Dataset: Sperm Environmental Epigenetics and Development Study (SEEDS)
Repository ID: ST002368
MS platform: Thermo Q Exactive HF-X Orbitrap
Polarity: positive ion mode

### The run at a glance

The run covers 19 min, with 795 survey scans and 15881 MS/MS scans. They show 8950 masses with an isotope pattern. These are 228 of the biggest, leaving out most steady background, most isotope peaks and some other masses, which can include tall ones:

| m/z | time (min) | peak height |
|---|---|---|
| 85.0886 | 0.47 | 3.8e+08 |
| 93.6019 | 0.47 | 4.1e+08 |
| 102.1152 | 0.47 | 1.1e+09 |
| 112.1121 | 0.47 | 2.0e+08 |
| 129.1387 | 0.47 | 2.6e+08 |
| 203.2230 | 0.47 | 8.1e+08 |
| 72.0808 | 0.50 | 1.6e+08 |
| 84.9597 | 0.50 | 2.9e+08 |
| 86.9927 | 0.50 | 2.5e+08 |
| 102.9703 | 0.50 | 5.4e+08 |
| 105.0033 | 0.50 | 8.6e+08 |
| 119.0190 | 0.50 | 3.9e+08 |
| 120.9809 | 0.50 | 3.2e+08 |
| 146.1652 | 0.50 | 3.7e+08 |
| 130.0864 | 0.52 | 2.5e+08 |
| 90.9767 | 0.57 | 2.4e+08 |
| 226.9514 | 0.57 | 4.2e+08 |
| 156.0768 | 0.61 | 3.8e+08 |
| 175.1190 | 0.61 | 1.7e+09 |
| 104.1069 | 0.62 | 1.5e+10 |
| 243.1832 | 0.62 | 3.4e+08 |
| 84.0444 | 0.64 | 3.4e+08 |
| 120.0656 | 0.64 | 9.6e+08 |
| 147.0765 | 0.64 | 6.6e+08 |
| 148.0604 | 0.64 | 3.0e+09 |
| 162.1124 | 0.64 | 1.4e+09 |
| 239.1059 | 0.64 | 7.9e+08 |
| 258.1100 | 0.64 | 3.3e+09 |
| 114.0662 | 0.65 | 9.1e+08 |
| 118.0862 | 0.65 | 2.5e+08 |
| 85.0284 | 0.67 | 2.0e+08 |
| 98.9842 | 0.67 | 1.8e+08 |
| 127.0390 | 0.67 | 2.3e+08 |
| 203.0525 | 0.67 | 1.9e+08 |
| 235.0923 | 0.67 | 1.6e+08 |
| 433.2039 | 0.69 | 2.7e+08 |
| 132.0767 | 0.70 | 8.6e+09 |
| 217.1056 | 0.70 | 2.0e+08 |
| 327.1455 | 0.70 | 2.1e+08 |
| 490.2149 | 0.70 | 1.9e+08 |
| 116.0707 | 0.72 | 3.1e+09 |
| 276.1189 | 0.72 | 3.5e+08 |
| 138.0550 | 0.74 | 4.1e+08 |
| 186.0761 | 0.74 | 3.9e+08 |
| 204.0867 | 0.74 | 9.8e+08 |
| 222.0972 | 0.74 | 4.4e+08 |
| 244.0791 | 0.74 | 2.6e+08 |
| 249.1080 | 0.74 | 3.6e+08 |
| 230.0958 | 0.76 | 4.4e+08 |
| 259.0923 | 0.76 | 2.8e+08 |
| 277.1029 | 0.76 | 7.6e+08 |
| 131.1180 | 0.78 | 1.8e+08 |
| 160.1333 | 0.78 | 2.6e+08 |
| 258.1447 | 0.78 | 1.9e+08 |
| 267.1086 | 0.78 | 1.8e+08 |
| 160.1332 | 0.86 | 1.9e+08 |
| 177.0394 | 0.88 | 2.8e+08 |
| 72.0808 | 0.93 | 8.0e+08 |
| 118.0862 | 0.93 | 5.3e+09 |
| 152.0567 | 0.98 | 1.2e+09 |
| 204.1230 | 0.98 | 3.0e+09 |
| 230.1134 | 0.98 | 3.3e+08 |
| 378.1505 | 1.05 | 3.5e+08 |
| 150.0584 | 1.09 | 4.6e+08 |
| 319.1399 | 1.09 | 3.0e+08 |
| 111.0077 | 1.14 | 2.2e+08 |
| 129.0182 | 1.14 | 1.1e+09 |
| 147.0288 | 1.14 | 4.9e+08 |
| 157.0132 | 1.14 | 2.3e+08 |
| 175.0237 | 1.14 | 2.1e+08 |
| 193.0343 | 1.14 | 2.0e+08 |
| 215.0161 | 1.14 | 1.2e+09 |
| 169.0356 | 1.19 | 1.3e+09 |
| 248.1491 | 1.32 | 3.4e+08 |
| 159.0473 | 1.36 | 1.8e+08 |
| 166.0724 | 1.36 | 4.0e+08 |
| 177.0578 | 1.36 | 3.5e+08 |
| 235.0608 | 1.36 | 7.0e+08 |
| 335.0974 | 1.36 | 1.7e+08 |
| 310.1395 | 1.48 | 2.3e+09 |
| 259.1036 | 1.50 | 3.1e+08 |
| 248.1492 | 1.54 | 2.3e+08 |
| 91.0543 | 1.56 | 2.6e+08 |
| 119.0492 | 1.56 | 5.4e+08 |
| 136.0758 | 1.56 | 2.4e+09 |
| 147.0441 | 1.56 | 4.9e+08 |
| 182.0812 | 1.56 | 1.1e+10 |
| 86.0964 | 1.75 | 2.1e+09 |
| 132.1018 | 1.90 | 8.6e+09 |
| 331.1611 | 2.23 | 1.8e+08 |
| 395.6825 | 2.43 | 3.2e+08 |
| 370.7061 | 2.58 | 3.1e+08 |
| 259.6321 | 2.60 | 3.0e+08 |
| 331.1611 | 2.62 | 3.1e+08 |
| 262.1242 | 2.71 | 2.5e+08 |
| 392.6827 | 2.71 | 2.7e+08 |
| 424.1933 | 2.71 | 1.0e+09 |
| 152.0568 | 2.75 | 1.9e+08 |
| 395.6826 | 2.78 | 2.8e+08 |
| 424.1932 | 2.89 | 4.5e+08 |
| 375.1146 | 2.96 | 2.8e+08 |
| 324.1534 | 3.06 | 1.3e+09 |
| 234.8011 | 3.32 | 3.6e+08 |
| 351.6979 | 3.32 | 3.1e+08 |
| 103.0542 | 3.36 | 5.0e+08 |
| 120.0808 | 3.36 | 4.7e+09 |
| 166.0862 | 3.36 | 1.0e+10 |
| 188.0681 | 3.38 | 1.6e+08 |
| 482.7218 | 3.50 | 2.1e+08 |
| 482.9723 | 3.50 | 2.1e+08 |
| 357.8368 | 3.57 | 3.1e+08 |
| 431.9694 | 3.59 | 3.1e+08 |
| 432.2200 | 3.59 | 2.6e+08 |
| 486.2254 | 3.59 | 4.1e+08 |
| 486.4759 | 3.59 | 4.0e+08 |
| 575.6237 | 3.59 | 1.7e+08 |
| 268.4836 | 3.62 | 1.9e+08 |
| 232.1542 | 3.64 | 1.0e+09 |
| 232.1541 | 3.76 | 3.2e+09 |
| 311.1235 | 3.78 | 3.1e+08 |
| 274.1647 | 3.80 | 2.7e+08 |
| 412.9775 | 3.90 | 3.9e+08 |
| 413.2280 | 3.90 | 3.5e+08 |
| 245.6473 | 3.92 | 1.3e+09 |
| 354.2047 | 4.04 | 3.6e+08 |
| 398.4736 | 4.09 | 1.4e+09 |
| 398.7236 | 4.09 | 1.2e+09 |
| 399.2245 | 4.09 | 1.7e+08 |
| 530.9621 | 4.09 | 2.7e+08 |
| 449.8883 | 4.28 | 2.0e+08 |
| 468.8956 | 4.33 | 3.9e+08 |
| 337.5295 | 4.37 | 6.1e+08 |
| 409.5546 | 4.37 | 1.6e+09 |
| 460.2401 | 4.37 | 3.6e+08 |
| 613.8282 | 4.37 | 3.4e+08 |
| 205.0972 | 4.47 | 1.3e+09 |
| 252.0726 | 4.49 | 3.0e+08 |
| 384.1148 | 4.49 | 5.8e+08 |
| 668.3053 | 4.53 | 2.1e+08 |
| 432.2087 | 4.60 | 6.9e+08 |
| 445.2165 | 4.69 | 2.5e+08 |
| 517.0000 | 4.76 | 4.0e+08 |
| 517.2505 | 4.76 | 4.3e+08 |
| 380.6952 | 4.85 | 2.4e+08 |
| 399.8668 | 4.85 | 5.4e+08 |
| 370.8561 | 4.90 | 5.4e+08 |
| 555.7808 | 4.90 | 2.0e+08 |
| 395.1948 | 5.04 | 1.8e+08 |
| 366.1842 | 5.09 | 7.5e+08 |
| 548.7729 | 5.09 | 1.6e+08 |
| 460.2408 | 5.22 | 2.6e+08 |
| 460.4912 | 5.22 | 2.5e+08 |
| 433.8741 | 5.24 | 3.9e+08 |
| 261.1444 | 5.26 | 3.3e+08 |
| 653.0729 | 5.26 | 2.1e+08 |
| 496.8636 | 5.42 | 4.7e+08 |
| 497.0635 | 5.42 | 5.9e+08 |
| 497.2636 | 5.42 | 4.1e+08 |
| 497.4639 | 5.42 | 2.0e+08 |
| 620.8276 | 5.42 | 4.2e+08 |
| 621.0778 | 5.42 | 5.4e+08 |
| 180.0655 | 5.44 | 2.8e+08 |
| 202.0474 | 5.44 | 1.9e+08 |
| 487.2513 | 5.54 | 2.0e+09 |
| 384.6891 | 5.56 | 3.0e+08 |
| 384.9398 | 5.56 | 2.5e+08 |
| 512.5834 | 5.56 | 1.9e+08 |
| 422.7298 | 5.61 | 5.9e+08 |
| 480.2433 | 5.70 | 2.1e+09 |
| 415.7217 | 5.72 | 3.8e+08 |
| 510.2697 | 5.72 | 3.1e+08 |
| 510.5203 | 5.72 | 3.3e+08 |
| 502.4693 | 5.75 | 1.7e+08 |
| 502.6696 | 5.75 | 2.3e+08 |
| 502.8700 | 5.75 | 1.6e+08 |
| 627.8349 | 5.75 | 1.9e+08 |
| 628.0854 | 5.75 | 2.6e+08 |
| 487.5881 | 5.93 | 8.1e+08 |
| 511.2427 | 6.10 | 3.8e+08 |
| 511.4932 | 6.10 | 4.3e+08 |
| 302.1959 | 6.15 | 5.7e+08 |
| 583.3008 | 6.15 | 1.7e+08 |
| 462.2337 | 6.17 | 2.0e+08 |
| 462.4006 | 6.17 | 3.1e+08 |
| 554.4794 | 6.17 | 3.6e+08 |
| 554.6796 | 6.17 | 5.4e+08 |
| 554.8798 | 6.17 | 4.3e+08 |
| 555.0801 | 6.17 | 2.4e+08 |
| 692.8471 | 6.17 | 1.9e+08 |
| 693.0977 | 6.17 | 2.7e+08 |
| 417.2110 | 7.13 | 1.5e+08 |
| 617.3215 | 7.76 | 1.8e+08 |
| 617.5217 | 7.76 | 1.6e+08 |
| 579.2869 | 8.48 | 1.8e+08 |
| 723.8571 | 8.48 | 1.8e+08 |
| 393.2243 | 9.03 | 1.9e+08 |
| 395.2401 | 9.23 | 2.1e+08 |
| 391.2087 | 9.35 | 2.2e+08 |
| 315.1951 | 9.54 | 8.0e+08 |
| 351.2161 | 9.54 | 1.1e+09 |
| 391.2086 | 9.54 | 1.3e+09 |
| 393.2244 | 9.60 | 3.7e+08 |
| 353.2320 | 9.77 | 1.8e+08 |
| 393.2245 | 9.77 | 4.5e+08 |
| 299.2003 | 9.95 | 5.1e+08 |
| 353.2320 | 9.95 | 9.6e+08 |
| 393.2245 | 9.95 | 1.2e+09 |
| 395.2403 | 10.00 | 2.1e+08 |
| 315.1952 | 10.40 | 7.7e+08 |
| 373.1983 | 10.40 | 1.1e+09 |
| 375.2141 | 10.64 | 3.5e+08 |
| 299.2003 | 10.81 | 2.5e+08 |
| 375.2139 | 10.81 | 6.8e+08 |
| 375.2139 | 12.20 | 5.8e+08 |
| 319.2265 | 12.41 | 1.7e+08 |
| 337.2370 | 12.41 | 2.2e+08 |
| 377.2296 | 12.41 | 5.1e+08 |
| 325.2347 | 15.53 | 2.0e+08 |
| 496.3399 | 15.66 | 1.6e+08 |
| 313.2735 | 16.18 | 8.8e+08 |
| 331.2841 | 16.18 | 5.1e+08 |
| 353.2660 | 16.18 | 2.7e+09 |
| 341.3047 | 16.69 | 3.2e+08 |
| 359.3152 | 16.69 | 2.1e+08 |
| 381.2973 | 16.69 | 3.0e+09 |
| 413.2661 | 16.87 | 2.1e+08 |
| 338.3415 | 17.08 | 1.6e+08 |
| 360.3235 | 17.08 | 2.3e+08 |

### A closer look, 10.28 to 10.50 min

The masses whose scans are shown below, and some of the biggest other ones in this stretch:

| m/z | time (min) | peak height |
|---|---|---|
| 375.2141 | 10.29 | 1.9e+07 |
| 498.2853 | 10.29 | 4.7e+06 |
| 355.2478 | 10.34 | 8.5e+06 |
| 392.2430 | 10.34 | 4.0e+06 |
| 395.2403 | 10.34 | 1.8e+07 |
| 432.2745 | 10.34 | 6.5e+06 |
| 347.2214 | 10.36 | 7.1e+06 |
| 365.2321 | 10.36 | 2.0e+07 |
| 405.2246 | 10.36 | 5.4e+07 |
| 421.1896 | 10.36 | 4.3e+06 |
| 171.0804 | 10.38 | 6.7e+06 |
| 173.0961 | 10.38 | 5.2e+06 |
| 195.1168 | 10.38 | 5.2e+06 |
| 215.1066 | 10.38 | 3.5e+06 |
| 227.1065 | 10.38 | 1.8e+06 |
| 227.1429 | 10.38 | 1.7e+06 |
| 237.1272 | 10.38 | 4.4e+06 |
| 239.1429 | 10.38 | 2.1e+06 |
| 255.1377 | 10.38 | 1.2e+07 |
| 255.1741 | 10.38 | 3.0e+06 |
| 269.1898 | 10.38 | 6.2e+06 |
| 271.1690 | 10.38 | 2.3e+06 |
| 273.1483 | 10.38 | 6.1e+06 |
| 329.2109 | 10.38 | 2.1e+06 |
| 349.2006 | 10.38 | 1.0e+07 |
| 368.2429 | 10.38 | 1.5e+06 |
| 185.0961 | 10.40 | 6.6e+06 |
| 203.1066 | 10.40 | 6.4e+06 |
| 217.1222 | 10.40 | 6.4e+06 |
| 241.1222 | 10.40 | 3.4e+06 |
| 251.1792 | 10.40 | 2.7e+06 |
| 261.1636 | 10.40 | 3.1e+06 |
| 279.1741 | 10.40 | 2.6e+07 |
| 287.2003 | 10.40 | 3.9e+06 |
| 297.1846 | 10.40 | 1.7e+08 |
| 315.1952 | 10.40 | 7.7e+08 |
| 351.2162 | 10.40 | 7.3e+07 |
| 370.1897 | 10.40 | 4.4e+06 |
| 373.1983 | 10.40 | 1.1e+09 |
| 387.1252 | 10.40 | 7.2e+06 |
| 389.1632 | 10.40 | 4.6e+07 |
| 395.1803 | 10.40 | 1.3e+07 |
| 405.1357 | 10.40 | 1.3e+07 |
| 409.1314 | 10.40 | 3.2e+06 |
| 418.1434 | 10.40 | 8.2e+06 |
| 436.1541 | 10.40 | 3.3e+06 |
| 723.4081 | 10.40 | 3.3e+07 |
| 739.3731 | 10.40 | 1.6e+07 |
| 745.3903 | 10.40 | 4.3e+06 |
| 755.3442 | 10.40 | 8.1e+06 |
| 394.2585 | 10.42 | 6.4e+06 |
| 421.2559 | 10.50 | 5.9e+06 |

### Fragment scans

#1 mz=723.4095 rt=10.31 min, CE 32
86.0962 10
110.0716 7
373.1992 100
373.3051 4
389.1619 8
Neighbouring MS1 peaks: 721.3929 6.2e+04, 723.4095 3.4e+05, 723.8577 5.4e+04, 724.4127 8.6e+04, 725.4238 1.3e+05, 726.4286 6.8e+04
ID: Fragments with one fitting formula: 110.0716 C5H8N3+, 86.0962 C5H12N+. No formula scored well. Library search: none.

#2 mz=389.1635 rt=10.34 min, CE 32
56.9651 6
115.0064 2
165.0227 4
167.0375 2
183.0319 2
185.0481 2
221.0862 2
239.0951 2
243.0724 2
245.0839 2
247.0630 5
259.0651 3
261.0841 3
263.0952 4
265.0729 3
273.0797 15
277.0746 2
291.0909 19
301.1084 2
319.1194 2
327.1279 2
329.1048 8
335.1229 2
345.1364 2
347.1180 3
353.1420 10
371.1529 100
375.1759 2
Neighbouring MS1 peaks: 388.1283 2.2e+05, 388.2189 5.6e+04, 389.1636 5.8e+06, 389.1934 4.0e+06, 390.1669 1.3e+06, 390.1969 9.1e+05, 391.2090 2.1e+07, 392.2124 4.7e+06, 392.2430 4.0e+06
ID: Likely metal adduct ion. Estimated probability 0.52.

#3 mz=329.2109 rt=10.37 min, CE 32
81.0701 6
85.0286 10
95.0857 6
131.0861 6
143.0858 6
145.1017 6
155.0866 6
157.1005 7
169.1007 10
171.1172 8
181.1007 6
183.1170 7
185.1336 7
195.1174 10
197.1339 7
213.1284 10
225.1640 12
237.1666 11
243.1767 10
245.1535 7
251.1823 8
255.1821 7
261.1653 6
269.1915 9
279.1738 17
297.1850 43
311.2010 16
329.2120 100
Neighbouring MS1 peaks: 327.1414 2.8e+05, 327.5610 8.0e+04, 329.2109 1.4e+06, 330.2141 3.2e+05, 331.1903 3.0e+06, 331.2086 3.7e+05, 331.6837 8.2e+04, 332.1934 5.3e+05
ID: Composition C21H29O3+; not identified further. Estimated probability 1.00.
Peaks: 81.0701: C6H9+; 85.0286: C4H5O2+; 95.0857: C7H11+; 131.0861: C10H11+; 143.0858: C11H11+; 145.1017: C11H13+; 157.1005: C12H13+; 169.1007: C13H13+; 171.1172: C13H15+; 181.1007: C14H13+; 183.1170: C14H15+; 195.1174: C15H15+; 213.1284: C15H17O+; 225.1640: C17H21+; 245.1535: C16H21O2+ (loss of C5H8O); 279.1738: C20H23O+; 297.1850: C20H25O2+ (loss of CH4O); 311.2010: C21H27O2+ (loss of H2O); 329.2120: C21H29O3+ precursor
Possible structures for C21H32O5 [M+H-2H2O]+ (probability): 0.14 CCC=CCC(O)C=CC1C(O)CC(=O)C1CC=CCCCC(=O)OC; 0.07 CCC=CC(O)CC=CC1C(O)CC(=O)C1CC=CCCCC(=O)OC; 0.79 none of these

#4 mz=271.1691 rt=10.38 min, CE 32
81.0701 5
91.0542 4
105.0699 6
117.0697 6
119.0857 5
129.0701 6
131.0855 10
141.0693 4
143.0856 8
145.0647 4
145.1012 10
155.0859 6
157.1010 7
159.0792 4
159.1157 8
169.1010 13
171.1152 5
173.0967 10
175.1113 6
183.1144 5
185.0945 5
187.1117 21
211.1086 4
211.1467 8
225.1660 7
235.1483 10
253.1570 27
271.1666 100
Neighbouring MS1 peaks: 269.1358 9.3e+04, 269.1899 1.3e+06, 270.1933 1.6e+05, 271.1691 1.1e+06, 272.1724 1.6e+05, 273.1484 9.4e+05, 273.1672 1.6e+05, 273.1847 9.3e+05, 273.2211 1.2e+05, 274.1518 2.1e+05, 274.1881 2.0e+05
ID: Mass differences fit 2 H2O to 235.1483. Fragments with one fitting formula: 169.1010 C13H13+, 157.1010 C12H13+, 155.0859 C12H11+, 145.1012 C11H13+, 143.0856 C11H11+, 131.0855 C10H11+, 129.0701 C10H9+, 119.0857 C9H11+, 117.0697 C9H9+, 105.0699 C8H9+, 91.0542 C7H7+, 81.0701 C6H9+. No formula scored well. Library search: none.

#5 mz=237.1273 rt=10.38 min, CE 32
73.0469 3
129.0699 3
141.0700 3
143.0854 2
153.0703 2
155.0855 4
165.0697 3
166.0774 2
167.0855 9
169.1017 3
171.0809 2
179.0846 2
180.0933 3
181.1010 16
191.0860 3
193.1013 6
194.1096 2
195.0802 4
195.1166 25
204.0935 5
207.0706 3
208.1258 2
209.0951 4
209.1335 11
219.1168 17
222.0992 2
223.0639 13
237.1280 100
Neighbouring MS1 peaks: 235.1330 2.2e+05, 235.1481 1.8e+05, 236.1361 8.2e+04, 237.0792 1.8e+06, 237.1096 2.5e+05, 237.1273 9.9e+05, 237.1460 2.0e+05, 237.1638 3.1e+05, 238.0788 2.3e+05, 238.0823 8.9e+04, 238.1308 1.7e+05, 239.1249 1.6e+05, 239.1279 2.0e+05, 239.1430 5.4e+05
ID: Composition C17H17O+; not identified further. Estimated probability 0.93.
Peaks: 129.0699: C10H9+; 141.0700: C11H9+ (loss of C6H8O); 143.0854: C11H11+ (loss of C6H6O); 153.0703: C12H9+ (loss of C5H8O); 155.0855: C12H11+ (loss of C5H6O); 165.0697: C13H9+ (loss of C4H8O); 167.0855: C13H11+ (loss of C4H6O); 169.1017: C13H13+ (loss of C4H4O); 171.0809: C12H11O+ (loss of C5H6); 179.0846: C14H11+ (loss of C3H6O); 180.0933: C14H12+•; 181.1010: C14H13+ (loss of C3H4O); 191.0860: C15H11+ (loss of C2H6O); 193.1013: C15H13+ (loss of C2H4O); 195.0802: C14H11O+ (loss of C3H6); 195.1166: C15H15+ (loss of C2H2O); 204.0935: C16H12+•; 209.1335: C16H17+ (loss of CO); 219.1168: C17H15+ (loss of H2O); 237.1280: C17H17O+ precursor

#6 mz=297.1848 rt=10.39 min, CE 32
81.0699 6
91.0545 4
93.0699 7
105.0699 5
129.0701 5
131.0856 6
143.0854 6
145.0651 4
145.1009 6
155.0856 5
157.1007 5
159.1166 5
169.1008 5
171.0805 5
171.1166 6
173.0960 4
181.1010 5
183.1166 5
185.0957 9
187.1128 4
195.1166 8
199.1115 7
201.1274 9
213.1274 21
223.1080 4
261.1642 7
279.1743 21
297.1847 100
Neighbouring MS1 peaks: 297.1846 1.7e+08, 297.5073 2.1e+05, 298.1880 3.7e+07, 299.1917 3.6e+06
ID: Composition C20H25O2+; not identified further. Estimated probability 1.00.
Peaks: 81.0699: C6H9+; 91.0545: C7H7+; 93.0699: C7H9+; 105.0699: C8H9+; 129.0701: C10H9+; 131.0856: C10H11+; 143.0854: C11H11+; 145.0651: C10H9O+; 145.1009: C11H13+; 155.0856: C12H11+; 157.1007: C12H13+; 159.1166: C12H15+; 169.1008: C13H13+; 171.0805: C12H11O+; 171.1166: C13H15+; 173.0960: C12H13O+; 181.1010: C14H13+; 183.1166: C14H15+; 185.0957: C13H13O+; 187.1128: C13H15O+; 195.1166: C15H15+; 199.1115: C14H15O+ (loss of C6H10O); 201.1274: C14H17O+ (loss of C6H8O); 213.1274: C15H17O+ (loss of C5H8O); 261.1642: C20H21+ (loss of 2 H2O); 279.1743: C20H23O+ (loss of H2O); 297.1847: C20H25O2+ precursor

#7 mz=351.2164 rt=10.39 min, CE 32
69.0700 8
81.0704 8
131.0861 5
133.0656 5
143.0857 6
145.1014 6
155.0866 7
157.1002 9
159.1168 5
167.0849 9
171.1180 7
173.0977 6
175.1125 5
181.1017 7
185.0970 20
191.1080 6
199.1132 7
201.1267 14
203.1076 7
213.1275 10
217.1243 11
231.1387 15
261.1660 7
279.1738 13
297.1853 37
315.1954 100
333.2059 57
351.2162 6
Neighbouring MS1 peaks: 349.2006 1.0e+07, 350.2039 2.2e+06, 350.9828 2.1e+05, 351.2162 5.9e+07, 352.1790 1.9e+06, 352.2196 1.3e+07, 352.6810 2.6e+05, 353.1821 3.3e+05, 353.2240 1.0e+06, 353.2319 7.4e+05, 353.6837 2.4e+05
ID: C20H31O5+; most likely C20H30O5 as [M+H]+. No structure assigned. Estimated probability 0.73.
Peaks: 69.0700: C5H9+; 81.0704: C6H9+; 131.0861: C10H11+; 133.0656: C9H9O+; 143.0857: C11H11+; 145.1014: C11H13+; 159.1168: C12H15+; 167.0849: C13H11+; 175.1125: C12H15O+; 181.1017: C14H13+; 185.0970: C13H13O+; 201.1267: C14H17O+; 203.1076: C13H15O2+; 231.1387: C15H19O2+; 279.1738: C20H23O+; 297.1853: C20H25O2+ (loss of 3 H2O); 315.1954: C20H27O3+ (loss of 2 H2O); 333.2059: C20H29O4+ (loss of H2O); 351.2162: C20H31O5+ precursor

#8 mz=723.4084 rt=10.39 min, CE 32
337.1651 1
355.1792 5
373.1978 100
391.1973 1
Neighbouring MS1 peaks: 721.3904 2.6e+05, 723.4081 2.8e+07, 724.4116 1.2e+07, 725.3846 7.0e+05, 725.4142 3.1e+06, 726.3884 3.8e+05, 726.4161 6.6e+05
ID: Comes out with scan 7, and together they fit one molecule, C20H30O5, as [M+H]+ there and [2M+Na]+ here. That would make the ion C40H60NaO10+.
Peaks: 373.1978: C20H30NaO5+

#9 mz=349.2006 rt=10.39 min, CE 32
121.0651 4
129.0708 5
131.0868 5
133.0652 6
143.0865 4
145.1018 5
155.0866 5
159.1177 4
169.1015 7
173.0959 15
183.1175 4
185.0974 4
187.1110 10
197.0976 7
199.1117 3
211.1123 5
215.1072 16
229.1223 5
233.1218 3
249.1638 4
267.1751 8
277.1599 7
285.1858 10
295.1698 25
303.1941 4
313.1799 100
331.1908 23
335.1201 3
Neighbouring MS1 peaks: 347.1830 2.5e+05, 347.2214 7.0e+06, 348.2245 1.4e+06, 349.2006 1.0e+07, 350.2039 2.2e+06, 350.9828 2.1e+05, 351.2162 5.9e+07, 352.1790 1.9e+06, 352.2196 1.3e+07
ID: C20H29O5+; most likely C20H28O5 as [M+H]+. No structure assigned. Estimated probability 0.77.
Peaks: 129.0708: C10H9+; 133.0652: C9H9O+; 143.0865: C11H11+; 145.1018: C11H13+; 155.0866: C12H11+; 159.1177: C12H15+; 169.1015: C13H13+; 173.0959: C12H13O+; 183.1175: C14H15+; 187.1110: C13H15O+; 215.1072: C14H15O2+; 229.1223: C15H17O2+; 267.1751: C19H23O+; 285.1858: C19H25O2+ (loss of CH2O2 + H2O); 295.1698: C20H23O2+ (loss of 3 H2O); 313.1799: C20H25O3+ (loss of 2 H2O); 331.1908: C20H27O4+ (loss of H2O)

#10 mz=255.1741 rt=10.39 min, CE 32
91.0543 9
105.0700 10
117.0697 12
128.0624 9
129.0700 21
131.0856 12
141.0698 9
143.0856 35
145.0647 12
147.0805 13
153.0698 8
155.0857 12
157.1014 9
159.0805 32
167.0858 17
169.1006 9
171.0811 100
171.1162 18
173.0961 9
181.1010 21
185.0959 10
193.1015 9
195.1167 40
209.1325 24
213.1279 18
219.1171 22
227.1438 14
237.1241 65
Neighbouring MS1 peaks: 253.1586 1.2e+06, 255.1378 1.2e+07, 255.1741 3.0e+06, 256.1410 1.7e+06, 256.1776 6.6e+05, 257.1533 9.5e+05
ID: Composition C18H23O+; not identified further. This ion alone may not settle the call. Estimated probability 0.92.
Peaks: 91.0543: C7H7+; 105.0700: C8H9+; 117.0697: C9H9+; 129.0700: C10H9+; 131.0856: C10H11+; 141.0698: C11H9+; 143.0856: C11H11+; 145.0647: C10H9O+; 147.0805: C10H11O+; 153.0698: C12H9+; 155.0857: C12H11+; 157.1014: C12H13+ (loss of C6H10O); 159.0805: C11H11O+ (loss of C7H12); 167.0858: C13H11+ (loss of C5H12O); 169.1006: C13H13+ (loss of C5H10O); 171.0811: C12H11O+ (loss of C6H12); 171.1162: C13H15+ (loss of C5H8O); 173.0961: C12H13O+ (loss of C6H10); 181.1010: C14H13+ (loss of C4H10O); 185.0959: C13H13O+ (loss of C5H10); 193.1015: C15H13+; 195.1167: C15H15+ (loss of C3H8O); 209.1325: C16H17+ (loss of C2H6O); 213.1279: C15H17O+ (loss of C3H6); 227.1438: C16H19O+ (loss of C2H4)

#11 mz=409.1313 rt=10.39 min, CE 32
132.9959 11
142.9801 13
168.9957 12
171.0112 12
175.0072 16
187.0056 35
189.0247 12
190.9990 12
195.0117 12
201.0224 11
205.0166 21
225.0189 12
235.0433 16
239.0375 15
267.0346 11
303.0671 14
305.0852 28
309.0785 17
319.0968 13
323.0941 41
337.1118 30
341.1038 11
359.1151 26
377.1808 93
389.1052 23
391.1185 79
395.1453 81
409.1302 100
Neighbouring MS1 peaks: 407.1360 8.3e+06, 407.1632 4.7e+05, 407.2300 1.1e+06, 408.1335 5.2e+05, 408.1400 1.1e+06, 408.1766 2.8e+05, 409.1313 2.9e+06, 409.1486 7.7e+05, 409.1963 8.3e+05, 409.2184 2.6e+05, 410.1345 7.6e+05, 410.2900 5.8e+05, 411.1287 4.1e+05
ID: Reads as calcium adduct ion (CaC14H29N2O7S+). Estimated probability 0.55.

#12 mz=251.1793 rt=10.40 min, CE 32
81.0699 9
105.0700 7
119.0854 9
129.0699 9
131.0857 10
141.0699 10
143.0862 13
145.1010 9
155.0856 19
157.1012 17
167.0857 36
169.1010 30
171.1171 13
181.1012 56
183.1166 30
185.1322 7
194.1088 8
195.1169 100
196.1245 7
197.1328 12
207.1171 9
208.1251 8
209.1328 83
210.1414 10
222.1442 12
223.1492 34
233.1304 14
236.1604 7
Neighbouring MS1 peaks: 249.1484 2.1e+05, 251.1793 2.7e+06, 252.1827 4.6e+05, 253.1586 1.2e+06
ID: Mass differences fit C2H4 to 223.1492, C3H6 to 209.1328, C4H8 to 195.1169, C5H8 to 183.1166. Tentative formulas, best first: C19H23+, score 0.89. Under C19H23+: peaks explained: 223.1492 C17H19+, 209.1328 C16H17+, 207.1171 C16H15+, 197.1328 C15H17+, 195.1169 C15H15+, 185.1322 C14H17+, 183.1166 C14H15+, 181.1012 C14H13+, 171.1171 C13H15+, 169.1010 C13H13+, 167.0857 C13H11+, 157.1012 C12H13+, 155.0856 C12H11+, 145.1010 C11H13+, 143.0862 C11H11+, 141.0699 C11H9+, 131.0857 C10H11+, 129.0699 C10H9+, 119.0854 C9H11+, 105.0700 C8H9+, 81.0699 C6H9+. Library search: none.

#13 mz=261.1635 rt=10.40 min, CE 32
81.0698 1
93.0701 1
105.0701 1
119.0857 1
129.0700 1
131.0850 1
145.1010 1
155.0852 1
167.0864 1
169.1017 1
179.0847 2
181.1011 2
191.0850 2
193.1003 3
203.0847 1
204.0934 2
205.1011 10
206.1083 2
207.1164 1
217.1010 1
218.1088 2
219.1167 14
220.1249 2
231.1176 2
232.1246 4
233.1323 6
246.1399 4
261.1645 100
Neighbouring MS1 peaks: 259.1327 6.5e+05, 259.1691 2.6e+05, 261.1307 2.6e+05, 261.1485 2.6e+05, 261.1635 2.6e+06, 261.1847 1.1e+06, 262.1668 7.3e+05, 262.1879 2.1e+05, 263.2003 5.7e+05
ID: Appears at about the same time as scan 6, which has this ion among its fragments, so it may be a piece broken off in the ion source. Without that clue: Composition C20H21+; not identified further. Estimated probability 0.98.
Peaks: 81.0698: C6H9+; 93.0701: C7H9+; 105.0701: C8H9+; 119.0857: C9H11+; 129.0700: C10H9+; 131.0850: C10H11+; 145.1010: C11H13+; 155.0852: C12H11+; 167.0864: C13H11+ (loss of C7H10); 169.1017: C13H13+ (loss of C7H8); 179.0847: C14H11+ (loss of C6H10); 181.1011: C14H13+ (loss of C6H8); 191.0850: C15H11+ (loss of C5H10); 193.1003: C15H13+ (loss of C5H8); 203.0847: C16H11+ (loss of C4H10); 204.0934: C16H12+•; 205.1011: C16H13+ (loss of C4H8); 206.1083: C16H14+•; 207.1164: C16H15+ (loss of C4H6); 217.1010: C17H13+ (loss of C3H8); 218.1088: C17H14+•; 219.1167: C17H15+ (loss of C3H6); 220.1249: C17H16+•; 231.1176: C18H15+ (loss of C2H6); 232.1246: C18H16+•; 233.1323: C18H17+ (loss of C2H4); 246.1399: C19H18+•; 261.1645: C20H21+ precursor

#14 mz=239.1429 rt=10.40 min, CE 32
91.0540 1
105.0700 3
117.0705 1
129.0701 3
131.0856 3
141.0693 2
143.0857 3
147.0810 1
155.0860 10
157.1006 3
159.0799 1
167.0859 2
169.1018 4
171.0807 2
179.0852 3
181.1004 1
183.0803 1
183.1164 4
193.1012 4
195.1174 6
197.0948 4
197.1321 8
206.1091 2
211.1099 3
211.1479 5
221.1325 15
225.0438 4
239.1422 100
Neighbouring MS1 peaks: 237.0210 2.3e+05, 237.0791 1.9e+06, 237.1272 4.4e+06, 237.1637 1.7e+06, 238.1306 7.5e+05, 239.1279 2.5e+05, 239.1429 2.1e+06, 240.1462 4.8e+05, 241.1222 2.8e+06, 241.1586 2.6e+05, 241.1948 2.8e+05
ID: Composition C17H19O+; not identified further. Estimated probability 0.99.
Peaks: 91.0540: C7H7+; 105.0700: C8H9+; 117.0705: C9H9+; 129.0701: C10H9+; 131.0856: C10H11+; 141.0693: C11H9+ (loss of C6H10O); 143.0857: C11H11+ (loss of C6H8O); 147.0810: C10H11O+ (loss of C7H8); 155.0860: C12H11+ (loss of C5H8O); 157.1006: C12H13+ (loss of C5H6O); 159.0799: C11H11O+ (loss of C6H8); 167.0859: C13H11+ (loss of C4H8O); 169.1018: C13H13+ (loss of C4H6O); 171.0807: C12H11O+ (loss of C5H8); 179.0852: C14H11+ (loss of C3H8O); 181.1004: C14H13+ (loss of C3H6O); 183.0803: C13H11O+ (loss of C4H8); 183.1164: C14H15+ (loss of C3H4O); 193.1012: C15H13+ (loss of C2H6O); 195.1174: C15H15+ (loss of C2H4O); 197.1321: C15H17+ (loss of C2H2O); 206.1091: C16H14+•; 211.1479: C16H19+ (loss of CO); 221.1325: C17H17+ (loss of H2O); 239.1422: C17H19O+ precursor

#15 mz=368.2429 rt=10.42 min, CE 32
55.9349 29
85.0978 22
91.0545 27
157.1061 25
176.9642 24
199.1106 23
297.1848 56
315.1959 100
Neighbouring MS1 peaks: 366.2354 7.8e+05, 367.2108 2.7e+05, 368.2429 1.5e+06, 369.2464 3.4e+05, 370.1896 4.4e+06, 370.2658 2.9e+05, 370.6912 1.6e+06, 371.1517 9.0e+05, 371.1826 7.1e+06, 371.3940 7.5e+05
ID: C20H34NO5+; most likely C20H30O5 as [M+NH4]+. No structure assigned. Estimated probability 0.74.
Peaks: 91.0545: C7H7+; 297.1848: C20H25O2+; 315.1959: C20H27O3+ (loss of 2 H2O + NH3)
Possible structures for C20H30O5 [M+NH4]+ (probability): 0.20 Andrographolide, C=C1CCC2C(C)(CO)C(O)CCC2(C)C1CC=C1C(=O)OCC1O; 0.80 none of these

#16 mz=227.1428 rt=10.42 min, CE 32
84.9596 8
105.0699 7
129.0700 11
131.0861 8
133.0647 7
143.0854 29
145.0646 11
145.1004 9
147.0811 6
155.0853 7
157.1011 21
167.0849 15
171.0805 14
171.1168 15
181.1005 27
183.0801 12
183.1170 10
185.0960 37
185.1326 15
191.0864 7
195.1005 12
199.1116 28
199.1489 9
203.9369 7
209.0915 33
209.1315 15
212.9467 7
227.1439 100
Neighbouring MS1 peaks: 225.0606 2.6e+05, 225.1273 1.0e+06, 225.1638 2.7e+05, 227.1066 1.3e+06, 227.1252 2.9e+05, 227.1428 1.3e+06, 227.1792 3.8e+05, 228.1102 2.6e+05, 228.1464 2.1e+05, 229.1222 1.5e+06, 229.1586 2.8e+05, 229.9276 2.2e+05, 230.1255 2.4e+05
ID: Mass differences fit H2O to 209.1315, C2H4 to 199.1116, C3H6 to 185.0960, C2H6O to 181.1005. Fragments with one fitting formula: 171.1168 C13H15+, 157.1011 C12H13+, 155.0853 C12H11+, 143.0854 C11H11+, 131.0861 C10H11+, 129.0700 C10H9+, 105.0699 C8H9+. No formula scored well. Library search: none. The spectrum may be mixed.

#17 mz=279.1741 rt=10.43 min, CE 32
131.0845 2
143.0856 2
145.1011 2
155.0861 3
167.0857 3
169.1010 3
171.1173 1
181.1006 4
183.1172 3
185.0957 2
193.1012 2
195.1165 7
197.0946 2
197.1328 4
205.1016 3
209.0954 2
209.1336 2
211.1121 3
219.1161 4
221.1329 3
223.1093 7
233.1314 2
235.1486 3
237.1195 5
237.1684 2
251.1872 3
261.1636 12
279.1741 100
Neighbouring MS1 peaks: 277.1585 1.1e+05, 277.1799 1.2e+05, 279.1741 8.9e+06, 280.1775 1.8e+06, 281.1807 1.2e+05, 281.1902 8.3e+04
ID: Comes out with scan 7, which has this ion among its fragments, so it may be a piece formed before the scan. From this scan alone: Tentatively the lipid FA 20:8 (C20H24O2, [M+H-H2O]+). Estimated probability 0.54.
Peaks: 143.0856: C11H11+; 145.1011: C11H13+; 155.0861: C12H11+; 167.0857: C13H11+; 169.1010: C13H13+; 171.1173: C13H15+; 181.1006: C14H13+ (loss of C6H10O); 183.1172: C14H15+ (loss of C6H8O); 185.0957: C13H13O+ (loss of C7H10); 193.1012: C15H13+ (loss of C5H10O); 195.1165: C15H15+ (loss of C5H8O); 197.1328: C15H17+ (loss of C5H6O); 205.1016: C16H13+ (loss of C4H10O); 209.0954: C15H13O+ (loss of C5H10); 211.1121: C15H15O+ (loss of C5H8); 219.1161: C17H15+ (loss of C3H8O); 221.1329: C17H17+ (loss of C3H6O); 235.1486: C18H19+ (loss of C2H4O); 261.1636: C20H21+ (loss of H2O); 279.1741: C20H23O+ precursor

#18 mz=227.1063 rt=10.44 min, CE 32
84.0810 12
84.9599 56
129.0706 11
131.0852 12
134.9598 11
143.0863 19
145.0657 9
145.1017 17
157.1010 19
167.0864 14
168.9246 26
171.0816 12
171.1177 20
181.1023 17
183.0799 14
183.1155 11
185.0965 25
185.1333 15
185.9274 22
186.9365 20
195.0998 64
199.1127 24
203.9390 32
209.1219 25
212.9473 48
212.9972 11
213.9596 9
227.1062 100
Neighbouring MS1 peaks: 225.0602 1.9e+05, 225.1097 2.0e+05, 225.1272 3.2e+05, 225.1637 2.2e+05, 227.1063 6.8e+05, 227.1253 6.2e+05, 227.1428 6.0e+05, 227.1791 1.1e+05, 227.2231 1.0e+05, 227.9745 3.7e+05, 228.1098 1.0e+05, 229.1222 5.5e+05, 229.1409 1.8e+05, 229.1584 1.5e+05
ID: Mass differences fit CO to 199.1127, C2H2O to 185.0965. Fragments with one fitting formula: 157.1010 C12H13+, 145.1017 C11H13+, 131.0852 C10H11+, 84.0810 C5H10N+. No formula scored well. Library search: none. The spectrum may be mixed.

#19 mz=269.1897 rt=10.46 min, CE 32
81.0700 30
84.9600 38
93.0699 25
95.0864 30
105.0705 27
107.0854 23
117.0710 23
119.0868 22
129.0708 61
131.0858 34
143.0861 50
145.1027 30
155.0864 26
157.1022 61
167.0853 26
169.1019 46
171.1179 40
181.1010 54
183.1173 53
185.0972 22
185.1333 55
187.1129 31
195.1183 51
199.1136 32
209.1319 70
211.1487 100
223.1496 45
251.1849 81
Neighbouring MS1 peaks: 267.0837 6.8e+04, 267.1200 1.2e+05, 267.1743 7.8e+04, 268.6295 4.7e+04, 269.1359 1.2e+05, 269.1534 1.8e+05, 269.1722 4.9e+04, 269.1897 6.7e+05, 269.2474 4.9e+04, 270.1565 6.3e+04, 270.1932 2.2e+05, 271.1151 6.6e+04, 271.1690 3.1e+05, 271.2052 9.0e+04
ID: Fragments with one fitting formula: 143.0861 C11H11+, 131.0858 C10H11+, 107.0854 C8H11+, 105.0705 C8H9+, 93.0699 C7H9+, 81.0700 C6H9+. No formula scored well. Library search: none.

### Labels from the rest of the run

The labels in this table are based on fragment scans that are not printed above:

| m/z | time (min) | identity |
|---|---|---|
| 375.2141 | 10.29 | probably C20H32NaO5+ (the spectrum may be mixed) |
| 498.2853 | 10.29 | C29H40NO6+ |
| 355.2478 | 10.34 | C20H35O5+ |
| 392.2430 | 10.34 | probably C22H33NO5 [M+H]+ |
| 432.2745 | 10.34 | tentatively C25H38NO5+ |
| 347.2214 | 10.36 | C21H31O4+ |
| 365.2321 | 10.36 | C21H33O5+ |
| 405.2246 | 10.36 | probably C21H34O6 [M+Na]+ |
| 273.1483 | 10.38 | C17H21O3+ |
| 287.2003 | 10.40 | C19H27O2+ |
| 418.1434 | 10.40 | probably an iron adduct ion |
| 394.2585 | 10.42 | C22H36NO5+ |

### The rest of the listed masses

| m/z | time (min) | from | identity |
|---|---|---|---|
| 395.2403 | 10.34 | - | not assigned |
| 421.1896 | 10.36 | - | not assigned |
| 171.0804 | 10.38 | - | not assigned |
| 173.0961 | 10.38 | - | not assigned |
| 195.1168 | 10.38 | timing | probably an in-source fragment of the molecule that gives 279.1741 (tentatively FA 20:8) |
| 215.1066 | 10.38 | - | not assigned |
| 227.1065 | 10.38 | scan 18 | not assigned |
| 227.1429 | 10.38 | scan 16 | not assigned |
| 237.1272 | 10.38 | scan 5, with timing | probably [M+H-2H2O]+ of the molecule that gives 273.1483 (C17H20O3) |
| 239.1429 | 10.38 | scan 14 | C17H19O+ |
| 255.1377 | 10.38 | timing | probably [M+H-H2O]+ of the molecule that gives 273.1483 (C17H20O3) |
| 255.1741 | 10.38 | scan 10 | probably C18H23O+ |
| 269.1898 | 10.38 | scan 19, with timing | probably [M+H-H2O]+ of the molecule that gives 287.2003 (C19H26O2) |
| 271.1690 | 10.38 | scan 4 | not assigned |
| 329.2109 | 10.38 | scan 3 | C21H29O3+ |
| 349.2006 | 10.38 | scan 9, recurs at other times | probably C20H28O5 [M+H]+ (perhaps background, or a peak's tail) |
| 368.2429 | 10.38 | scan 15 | probably C20H30O5 [M+NH4]+ |
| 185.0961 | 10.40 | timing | probably an in-source fragment of the molecule that gives 279.1741 (tentatively FA 20:8) |
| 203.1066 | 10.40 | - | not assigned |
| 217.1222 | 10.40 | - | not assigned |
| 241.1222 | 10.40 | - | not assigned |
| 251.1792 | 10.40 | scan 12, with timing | probably [M+H-2H2O]+ of the molecule that gives 287.2003 (C19H26O2) |
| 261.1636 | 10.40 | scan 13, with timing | probably [M+H-2H2O]+ of the molecule that gives 279.1741 (tentatively FA 20:8) |
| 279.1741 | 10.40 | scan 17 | tentatively FA 20:8, C20H24O2 [M+H-H2O]+ |
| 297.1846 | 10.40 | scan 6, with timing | probably [M+H]+ of the molecule that gives 279.1741 (tentatively FA 20:8) |
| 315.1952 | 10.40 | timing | probably [M+H-2H2O]+ of the molecule that gives 351.2162 (C20H30O5) |
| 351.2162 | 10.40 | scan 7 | probably C20H30O5 [M+H]+ |
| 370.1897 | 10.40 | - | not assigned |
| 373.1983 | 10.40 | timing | probably [M+Na]+ of the molecule that gives 351.2162 (C20H30O5) |
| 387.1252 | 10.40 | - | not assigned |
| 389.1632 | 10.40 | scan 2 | probably a metal adduct ion |
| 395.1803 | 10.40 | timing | probably [M+2Na-H]+ of the molecule that gives 351.2162 (C20H30O5) |
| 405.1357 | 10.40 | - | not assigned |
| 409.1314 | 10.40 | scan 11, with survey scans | probably an isotope peak of 407.1360 |
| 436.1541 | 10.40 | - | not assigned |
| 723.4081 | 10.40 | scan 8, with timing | probably [2M+Na]+ of the molecule that gives 351.2162 (C20H30O5) |
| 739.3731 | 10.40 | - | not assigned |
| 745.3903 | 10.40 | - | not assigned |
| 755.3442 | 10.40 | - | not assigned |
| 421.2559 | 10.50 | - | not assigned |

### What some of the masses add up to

- At 10.38 min, 3 masses probably come from one molecule, C17H20O3: 273.1483 [M+H]+, 255.1377 [M+H-H2O]+ and 237.1272 [M+H-2H2O]+.
- At 10.40 min, 5 masses probably come from one molecule, tentatively FA 20:8 (C20H24O2): 279.1741 [M+H-H2O]+, 297.1846 [M+H]+, 261.1636 [M+H-2H2O]+, 185.0961 fragment and 195.1168 fragment.
- At 10.40 min, 5 masses probably come from one molecule, C20H30O5: 351.2162 [M+H]+, 373.1983 [M+Na]+, 315.1952 [M+H-2H2O]+, 395.1803 [M+2Na-H]+ and 723.4081 [2M+Na]+.
- At 10.40 min, 3 masses probably come from one molecule, C19H26O2: 287.2003 [M+H]+, 269.1898 [M+H-H2O]+ and 251.1792 [M+H-2H2O]+.